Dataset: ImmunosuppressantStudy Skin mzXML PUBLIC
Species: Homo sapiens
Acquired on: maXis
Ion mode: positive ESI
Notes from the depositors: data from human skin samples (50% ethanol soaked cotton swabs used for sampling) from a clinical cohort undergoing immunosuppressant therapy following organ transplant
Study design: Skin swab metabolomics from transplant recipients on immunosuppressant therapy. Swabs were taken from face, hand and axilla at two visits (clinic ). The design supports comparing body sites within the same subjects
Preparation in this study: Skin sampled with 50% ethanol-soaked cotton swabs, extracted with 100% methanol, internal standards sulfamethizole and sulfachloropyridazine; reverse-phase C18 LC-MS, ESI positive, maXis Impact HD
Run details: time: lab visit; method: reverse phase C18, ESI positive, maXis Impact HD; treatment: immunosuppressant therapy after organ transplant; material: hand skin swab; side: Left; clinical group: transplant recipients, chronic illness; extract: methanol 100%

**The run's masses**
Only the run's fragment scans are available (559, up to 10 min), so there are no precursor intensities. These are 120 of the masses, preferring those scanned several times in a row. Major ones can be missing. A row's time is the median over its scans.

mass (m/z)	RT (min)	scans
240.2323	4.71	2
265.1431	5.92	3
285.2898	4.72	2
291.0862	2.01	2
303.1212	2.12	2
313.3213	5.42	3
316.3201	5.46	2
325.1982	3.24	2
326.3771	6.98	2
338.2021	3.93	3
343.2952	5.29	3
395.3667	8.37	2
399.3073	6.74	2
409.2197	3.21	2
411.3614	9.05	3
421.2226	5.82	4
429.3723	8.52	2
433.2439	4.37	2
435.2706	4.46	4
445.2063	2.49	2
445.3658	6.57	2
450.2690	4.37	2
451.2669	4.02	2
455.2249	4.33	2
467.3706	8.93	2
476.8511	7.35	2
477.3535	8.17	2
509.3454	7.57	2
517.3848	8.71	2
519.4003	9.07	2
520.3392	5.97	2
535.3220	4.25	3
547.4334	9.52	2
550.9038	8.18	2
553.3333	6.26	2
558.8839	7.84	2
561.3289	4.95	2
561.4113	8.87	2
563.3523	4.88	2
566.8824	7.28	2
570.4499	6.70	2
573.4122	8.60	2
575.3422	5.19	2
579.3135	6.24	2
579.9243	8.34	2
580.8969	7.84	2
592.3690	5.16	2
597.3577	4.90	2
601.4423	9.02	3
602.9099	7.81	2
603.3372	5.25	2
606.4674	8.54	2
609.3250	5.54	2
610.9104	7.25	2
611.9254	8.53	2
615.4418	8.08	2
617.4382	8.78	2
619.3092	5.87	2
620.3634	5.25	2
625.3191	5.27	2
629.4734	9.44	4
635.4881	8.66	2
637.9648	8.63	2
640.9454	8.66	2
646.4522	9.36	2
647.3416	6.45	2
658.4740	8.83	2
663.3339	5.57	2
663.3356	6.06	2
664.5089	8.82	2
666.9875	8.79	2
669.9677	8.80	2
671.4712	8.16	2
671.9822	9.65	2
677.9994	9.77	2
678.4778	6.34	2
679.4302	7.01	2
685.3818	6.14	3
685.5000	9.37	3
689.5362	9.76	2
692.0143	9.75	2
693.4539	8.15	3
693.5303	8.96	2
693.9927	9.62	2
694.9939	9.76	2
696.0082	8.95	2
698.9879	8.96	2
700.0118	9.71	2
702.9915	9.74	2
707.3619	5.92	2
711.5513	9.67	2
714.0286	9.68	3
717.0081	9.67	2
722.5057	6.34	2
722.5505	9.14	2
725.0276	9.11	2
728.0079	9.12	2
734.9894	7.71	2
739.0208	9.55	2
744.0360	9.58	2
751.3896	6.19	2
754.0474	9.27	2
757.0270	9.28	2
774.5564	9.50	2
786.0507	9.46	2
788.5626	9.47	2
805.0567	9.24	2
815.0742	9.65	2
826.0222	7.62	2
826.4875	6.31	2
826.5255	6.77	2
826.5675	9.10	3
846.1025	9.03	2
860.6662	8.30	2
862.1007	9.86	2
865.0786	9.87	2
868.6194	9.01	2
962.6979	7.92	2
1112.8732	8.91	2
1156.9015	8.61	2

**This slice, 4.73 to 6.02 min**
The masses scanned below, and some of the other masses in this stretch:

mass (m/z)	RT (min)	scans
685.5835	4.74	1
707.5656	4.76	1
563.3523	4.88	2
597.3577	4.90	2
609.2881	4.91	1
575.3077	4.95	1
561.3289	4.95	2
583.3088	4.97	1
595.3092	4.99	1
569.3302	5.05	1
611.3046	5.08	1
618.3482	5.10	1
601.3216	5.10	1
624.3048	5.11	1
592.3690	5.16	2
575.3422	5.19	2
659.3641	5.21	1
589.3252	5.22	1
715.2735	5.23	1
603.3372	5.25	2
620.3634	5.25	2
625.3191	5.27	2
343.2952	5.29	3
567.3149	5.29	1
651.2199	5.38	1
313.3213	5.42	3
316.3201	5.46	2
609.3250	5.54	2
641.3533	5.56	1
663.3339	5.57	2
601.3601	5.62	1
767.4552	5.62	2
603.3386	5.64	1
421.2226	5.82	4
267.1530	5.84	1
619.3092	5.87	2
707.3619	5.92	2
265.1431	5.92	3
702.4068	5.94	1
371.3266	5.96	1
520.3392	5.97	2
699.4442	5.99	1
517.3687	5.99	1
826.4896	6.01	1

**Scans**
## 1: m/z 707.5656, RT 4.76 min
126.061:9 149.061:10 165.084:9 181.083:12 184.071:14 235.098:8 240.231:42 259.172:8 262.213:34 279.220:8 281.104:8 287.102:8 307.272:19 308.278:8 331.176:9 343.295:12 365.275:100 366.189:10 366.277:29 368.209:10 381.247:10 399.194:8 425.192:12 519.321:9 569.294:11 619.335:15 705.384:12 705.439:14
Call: The ion is C38H76N4NaO6+. This scan alone may not settle the call. Estimated probability 0.95.
Peak assignments:
- 149.061 C9H9O2+
- 181.083 C8H14NaO3+
- 184.071 C7H10N3O3+
- 240.231 C15H30NO+
- 343.295 C19H39N2O3+
- 366.189 C17H29NNaO6+
- 381.247 C17H34N4NaO4+

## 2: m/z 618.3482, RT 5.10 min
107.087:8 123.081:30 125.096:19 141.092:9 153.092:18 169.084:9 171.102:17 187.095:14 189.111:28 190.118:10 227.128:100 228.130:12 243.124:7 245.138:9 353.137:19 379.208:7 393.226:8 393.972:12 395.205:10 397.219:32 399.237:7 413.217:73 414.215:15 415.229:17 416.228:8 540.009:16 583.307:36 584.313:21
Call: C30H52NO12+; most likely C30H48O12 as [M+NH4]+. No structure assigned. Estimated probability 0.91.
Peak assignments:
- 123.081 C8H11O+
- 125.096 C8H13O+
- 141.092 C8H13O2+
- 171.102 C9H15O3+
- 187.095 C9H15O4+
- 189.111 C9H17O4+
- 227.128 C12H19O4+
- 243.124 C12H19O5+
- 245.138 C12H21O5+
- 393.226 C22H33O6+
- 395.205 C21H31O7+
- 399.237 C21H35O7+
- 413.217 C21H33O8+
- 414.215 C20H32NO8+
- 416.228 C20H34NO8+

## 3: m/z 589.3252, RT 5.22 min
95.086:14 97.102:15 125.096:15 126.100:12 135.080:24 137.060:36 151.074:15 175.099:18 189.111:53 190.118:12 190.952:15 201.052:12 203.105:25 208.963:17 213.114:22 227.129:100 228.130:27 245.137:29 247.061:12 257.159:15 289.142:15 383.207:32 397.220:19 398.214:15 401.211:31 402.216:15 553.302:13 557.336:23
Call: Small ions: 95.086 C7H11+. Formula: undetermined. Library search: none.

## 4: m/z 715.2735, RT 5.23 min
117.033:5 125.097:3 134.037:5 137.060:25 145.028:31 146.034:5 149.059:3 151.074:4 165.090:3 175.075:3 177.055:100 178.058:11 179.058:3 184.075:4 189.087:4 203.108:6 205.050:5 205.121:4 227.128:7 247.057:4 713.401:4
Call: C40H43O12+; most likely C40H42O12 as [M+H]+. No structure assigned. Estimated probability 0.84.
Peak assignments:
- 117.033 C8H5O+
- 137.060 C8H9O2+
- 145.028 C9H5O2+
- 177.055 C10H9O3+
- 203.108 C13H15O2+
- 205.050 C11H9O4+
- 227.128 C12H19O4+

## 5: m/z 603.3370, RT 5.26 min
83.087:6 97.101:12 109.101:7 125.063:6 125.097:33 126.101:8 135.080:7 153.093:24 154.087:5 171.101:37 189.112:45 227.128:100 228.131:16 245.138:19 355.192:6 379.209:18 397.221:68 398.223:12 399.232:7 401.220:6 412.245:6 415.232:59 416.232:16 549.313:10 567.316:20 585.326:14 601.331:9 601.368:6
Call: Best ion formula, uncertain: C30H51O12+.
Peak assignments:
- 97.101 C7H13+
- 109.101 C8H13+
- 135.080 C9H11O+
- 171.101 C9H15O3+
- 189.112 C9H17O4+
- 227.128 C12H19O4+
- 245.138 C12H21O5+
- 379.209 C21H31O6+
- 397.221 C21H33O7+
- 401.220 C20H33O8+
- 415.232 C21H35O8+ loss of C9H16O4
- 567.316 C30H47O10+ loss of 2 H2O
- 585.326 C30H49O11+ loss of H2O

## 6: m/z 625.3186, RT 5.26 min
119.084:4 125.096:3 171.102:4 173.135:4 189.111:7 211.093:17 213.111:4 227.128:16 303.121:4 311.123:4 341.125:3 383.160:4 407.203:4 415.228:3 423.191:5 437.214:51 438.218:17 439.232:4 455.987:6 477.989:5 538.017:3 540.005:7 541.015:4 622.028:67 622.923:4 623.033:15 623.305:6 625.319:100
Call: The ion is C30H50NaO12+.

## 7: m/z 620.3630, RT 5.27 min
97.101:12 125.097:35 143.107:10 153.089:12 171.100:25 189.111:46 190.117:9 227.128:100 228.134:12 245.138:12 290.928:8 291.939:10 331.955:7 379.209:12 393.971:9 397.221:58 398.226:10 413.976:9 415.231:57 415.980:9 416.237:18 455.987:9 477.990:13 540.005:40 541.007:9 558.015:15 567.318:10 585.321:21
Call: Best ion formula, uncertain: C30H54NO12+.
Peak assignments:
- 97.101 C7H13+
- 143.107 C8H15O2+
- 189.111 C9H17O4+
- 227.128 C12H19O4+
- 245.138 C12H21O5+
- 397.221 C21H33O7+
- 415.231 C21H35O8+
- 567.318 C30H47O10+ loss of 2 H2O + NH3

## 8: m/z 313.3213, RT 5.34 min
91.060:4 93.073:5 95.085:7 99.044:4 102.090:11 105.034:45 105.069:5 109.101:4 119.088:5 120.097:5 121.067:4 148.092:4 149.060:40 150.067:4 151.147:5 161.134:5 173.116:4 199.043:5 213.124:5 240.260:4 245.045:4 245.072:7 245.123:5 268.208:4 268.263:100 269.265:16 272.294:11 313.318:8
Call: C19H41N2O+; most likely C19H40N2O as [M+H]+. No structure assigned.

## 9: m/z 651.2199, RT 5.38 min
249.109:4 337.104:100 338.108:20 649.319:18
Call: The ion is C36H36NaO10+. Estimated probability 0.98.
Peak assignments:
- 337.104 C18H18NaO5+

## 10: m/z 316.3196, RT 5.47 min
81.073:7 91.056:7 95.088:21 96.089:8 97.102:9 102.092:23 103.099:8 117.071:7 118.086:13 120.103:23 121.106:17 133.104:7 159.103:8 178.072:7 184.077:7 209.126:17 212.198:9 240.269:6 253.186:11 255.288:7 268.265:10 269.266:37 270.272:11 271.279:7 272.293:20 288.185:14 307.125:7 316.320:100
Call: Best ion formula, uncertain: C19H42NO2+. This scan alone may not settle the call.

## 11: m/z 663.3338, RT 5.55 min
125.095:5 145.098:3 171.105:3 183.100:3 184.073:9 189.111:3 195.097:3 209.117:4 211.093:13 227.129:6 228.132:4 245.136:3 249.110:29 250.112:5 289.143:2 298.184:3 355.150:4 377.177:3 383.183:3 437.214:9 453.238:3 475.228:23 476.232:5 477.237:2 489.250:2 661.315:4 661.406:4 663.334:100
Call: C33H52NaO12+; most likely C33H52O12 as [M+Na]+. No structure assigned. This ion alone may not settle the call. Estimated probability 0.72.
Peak assignments:
- 125.095 C8H13O+
- 183.100 C8H16NaO3+
- 189.111 C9H17O4+
- 209.117 C12H17O3+
- 211.093 C9H16NaO4+
- 227.129 C12H19O4+
- 245.136 C10H22NaO5+
- 249.110 C12H18NaO4+
- 289.143 C17H21O4+
- 377.177 C15H30NaO9+
- 383.183 C21H28NaO5+
- 437.214 C21H34NaO8+
- 475.228 C24H36NaO8+ loss of C9H16O4
- 489.250 C27H37O8+
- 663.334 C33H52NaO12+ precursor

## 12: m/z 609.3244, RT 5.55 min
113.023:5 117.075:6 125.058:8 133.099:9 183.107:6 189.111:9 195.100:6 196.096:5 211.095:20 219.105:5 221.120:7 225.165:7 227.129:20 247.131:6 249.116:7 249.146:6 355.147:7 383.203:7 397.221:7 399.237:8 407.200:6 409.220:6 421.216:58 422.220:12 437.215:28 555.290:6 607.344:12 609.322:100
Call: Best ion formula, uncertain: C30H50NaO11+. This ion alone may not settle the call. Estimated probability 0.83.
Peak assignments:
- 113.023 C5H5O3+
- 125.058 C5H10NaO2+
- 225.165 C17H21+
- 227.129 C12H19O4+
- 247.131 C13H20NaO3+
- 249.146 C13H22NaO3+
- 383.203 C18H32NaO7+
- 609.322 C30H50NaO11+ precursor

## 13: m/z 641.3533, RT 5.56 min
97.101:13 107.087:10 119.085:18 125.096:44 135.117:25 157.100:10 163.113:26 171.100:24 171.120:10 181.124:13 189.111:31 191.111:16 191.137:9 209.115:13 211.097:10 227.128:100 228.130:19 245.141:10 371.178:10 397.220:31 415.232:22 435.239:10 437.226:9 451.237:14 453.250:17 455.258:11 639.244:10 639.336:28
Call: Comes out with scan 11, and the two masses fit one molecule, C33H52O12, as [M+Na]+ there and [M+H]+ here. The ion is then C33H53O12+.
Peak assignments:
- 97.101 C7H13+
- 119.085 C9H11+
- 125.096 C8H13O+
- 135.117 C10H15+
- 157.100 C12H13+
- 163.113 C11H15O+
- 211.097 C11H15O4+
- 227.128 C12H19O4+
- 397.220 C21H33O7+
- 415.232 C21H35O8+
- 435.239 C24H35O7+
- 453.250 C24H37O8+ loss of C9H16O4

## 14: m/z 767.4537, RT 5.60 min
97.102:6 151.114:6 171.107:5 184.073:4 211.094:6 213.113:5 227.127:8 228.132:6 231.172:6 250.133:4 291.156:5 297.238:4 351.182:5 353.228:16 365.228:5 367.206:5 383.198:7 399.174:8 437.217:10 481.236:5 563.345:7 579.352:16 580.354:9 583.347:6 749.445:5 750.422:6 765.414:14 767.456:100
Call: Best ion formula, uncertain: C39H68NaO13+. This ion alone may not settle the call. Estimated probability 0.71.
Peak assignments:
- 97.102 C7H13+
- 211.094 C9H16NaO4+
- 213.113 C11H17O4+
- 227.127 C12H19O4+
- 231.172 C14H24NaO+
- 291.156 C15H24NaO4+
- 351.182 C19H27O6+
- 367.206 C27H27O+
- 563.345 C28H51O11+
- 749.445 C39H66NaO12+ loss of H2O
- 767.456 C39H68NaO13+ precursor

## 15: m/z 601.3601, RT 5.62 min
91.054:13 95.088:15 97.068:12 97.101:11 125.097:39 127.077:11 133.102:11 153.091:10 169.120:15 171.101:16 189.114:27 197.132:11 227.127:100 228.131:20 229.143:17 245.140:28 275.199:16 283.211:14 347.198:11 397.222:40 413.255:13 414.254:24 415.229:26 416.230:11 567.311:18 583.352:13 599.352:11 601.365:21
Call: Neutral losses: H2O to 583.352. Small ions: 133.102 C10H13+, 125.097 C8H13O+, 97.101 C7H13+, 91.054 C7H7+. Formula: undetermined. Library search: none.

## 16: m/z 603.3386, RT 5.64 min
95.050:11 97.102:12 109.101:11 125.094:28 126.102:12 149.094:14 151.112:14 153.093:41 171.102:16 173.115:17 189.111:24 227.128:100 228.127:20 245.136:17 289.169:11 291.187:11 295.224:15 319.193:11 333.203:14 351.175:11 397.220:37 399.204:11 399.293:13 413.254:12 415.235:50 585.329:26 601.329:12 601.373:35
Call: Best ion formula, uncertain: C30H51O12+. This scan alone may not settle the call. Estimated probability 0.81.
Peak assignments:
- 95.050 C6H7O+
- 97.102 C7H13+
- 109.101 C8H13+
- 151.112 C10H15O+
- 171.102 C9H15O3+
- 189.111 C9H17O4+
- 227.128 C12H19O4+
- 397.220 C21H33O7+
- 399.204 C20H31O8+
- 413.254 C22H37O7+ loss of C8H14O5
- 415.235 C21H35O8+ loss of C9H16O4
- 585.329 C30H49O11+ loss of H2O

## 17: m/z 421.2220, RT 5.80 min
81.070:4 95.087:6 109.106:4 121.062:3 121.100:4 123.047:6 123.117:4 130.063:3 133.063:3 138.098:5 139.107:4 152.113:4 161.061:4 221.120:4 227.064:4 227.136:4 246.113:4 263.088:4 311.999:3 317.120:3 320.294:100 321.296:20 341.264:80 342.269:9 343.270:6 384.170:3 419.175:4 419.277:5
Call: Best ion formula, uncertain: C18H38NaO7S+. Some main peaks are unassigned, so the spectrum may be mixed.

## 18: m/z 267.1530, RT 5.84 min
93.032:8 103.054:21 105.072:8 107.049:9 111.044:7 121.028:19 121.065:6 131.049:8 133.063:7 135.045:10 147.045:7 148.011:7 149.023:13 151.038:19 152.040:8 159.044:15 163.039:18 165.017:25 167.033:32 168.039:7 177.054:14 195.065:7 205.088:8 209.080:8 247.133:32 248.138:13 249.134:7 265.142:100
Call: Small ions: 121.065 C8H9O+, 103.054 C8H7+. Formula: undetermined. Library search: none.

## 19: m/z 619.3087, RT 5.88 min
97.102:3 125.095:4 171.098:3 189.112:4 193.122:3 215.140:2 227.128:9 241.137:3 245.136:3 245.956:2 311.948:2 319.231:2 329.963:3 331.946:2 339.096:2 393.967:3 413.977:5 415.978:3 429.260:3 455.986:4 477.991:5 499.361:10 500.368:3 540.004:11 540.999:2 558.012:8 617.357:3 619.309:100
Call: Small ions: 97.102 C7H13+. Formula: undetermined. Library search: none.

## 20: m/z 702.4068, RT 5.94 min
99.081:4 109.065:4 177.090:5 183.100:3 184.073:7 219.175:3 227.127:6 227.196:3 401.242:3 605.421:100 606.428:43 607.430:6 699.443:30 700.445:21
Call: The ion is C30H65NNaO13S+. This ion alone may not settle the call. Estimated probability 0.91.
Peak assignments:
- 99.081 C6H11O+
- 227.127 C12H19O4+
- 605.421 C30H62NaO10+ loss of H3NO3S

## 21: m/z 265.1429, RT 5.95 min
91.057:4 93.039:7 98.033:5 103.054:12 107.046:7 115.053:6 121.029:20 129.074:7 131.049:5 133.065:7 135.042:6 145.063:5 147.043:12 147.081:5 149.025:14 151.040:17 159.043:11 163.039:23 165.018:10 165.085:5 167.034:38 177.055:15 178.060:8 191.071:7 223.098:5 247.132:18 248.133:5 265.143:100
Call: Tentatively 2-hydroxy-5-octanoylbenzoic acid, CCCCCCCC(=O)c1ccc(O)c(C(=O)O)c1 or a related isomer (C15H20O4, [M+H]+). Estimated probability 0.50. Likely class: Organooxygen compounds.
Chance of each structure for C15H20O4 [M+H]+:
- 2-hydroxy-5-octanoylbenzoic acid, CCCCCCCC(=O)c1ccc(O)c(C(=O)O)c1 (0.31)
- 2-hydroxy-3-octanoylbenzoic acid, CCCCCCCC(=O)c1cccc(C(=O)O)c1O (0.07)
- CCCCCCCC(=O)c1cc(C(=O)O)ccc1O (in silico) (0.04)
- something else (0.58)
Peak assignments:
- 103.054 C8H7+ loss of C7H14O4
- 121.029 C7H5O2+ loss of C8H16O2
- 131.049 C9H7O+ loss of C6H14O3
- 133.065 C9H9O+ loss of C6H12O3
- 147.081 C10H11O+ loss of C5H10O3
- 151.040 C8H7O3+ loss of C7H14O
- 163.039 C9H7O3+ loss of C6H14O
- 165.018 C8H5O4+ loss of C7H16
- 167.034 C8H7O4+ loss of C7H14
- 177.055 C10H9O3+ loss of C5H12O
- 191.071 C11H11O3+ loss of C4H10O
- 247.132 C15H19O3+ loss of H2O
- 265.143 C15H21O4+ precursor

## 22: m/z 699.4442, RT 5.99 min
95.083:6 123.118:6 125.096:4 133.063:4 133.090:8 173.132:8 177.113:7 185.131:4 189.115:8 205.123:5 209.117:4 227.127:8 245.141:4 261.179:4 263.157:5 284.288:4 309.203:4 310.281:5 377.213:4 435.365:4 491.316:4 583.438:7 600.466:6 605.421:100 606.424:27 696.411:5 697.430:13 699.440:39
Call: Small ions: 173.132 C13H17+, 123.118 C9H15+. Formula: undetermined. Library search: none.

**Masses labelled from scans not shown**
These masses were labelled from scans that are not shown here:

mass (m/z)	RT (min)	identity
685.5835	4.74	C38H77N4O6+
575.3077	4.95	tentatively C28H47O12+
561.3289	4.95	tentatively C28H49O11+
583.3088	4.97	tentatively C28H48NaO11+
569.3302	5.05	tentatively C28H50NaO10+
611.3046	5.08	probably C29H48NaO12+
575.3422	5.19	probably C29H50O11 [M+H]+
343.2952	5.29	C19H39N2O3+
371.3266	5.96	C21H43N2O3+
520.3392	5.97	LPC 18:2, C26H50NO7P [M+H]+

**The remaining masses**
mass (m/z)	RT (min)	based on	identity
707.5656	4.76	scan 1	probably C38H76N4NaO6+
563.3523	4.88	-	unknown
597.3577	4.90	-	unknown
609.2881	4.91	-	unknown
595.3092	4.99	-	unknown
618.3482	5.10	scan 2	probably C30H48O12 [M+NH4]+
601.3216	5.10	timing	probably [M+H]+ of the molecule that gives 618.3482 (C30H48O12)
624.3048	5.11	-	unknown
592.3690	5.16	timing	probably [M+NH4]+ of the molecule that gives 575.3422 (C29H50O11)
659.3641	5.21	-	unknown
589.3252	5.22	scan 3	unknown
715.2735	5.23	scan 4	probably C40H42O12 [M+H]+
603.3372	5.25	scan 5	tentatively C30H51O12+
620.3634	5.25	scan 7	tentatively C30H54NO12+
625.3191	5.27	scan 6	probably C30H50NaO12+
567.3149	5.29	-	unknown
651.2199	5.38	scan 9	C36H36NaO10+
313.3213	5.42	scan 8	probably C19H40N2O [M+H]+
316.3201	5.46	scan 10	tentatively C19H42NO2+
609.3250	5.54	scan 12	tentatively C30H50NaO11+
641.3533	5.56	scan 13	probably C33H52O12 [M+H]+
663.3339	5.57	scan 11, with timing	probably [M+Na]+ of the molecule that gives 641.3533 (C33H52O12)
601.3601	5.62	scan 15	unknown
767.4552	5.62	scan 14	tentatively C39H68NaO13+
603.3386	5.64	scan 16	tentatively C30H51O12+
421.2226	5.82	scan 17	tentatively C18H38NaO7S+ (the spectrum may be mixed)
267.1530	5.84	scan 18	unknown
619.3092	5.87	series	probably an ethoxylated polymer, one of a series 44.026 Da apart in neutral mass
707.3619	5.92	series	probably an ethoxylated polymer, one of a series 44.026 Da apart in neutral mass
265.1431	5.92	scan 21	tentatively 2-hydroxy-5-octanoylbenzoic acid or an isomer, C15H20O4 [M+H]+
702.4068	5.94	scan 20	probably C30H65NNaO13S+
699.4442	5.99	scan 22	unknown
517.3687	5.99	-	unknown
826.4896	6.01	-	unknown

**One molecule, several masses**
- At 5.10 min, 2 masses probably come from one molecule, C30H48O12: 618.3482 [M+NH4]+ and 601.3216 [M+H]+.
- At 5.19 min, 2 masses probably come from one molecule, C29H50O11: 575.3422 [M+H]+ and 592.3690 [M+NH4]+.
- At 5.56 min, 2 masses probably come from one molecule, C33H52O12: 641.3533 [M+H]+ and 663.3339 [M+Na]+.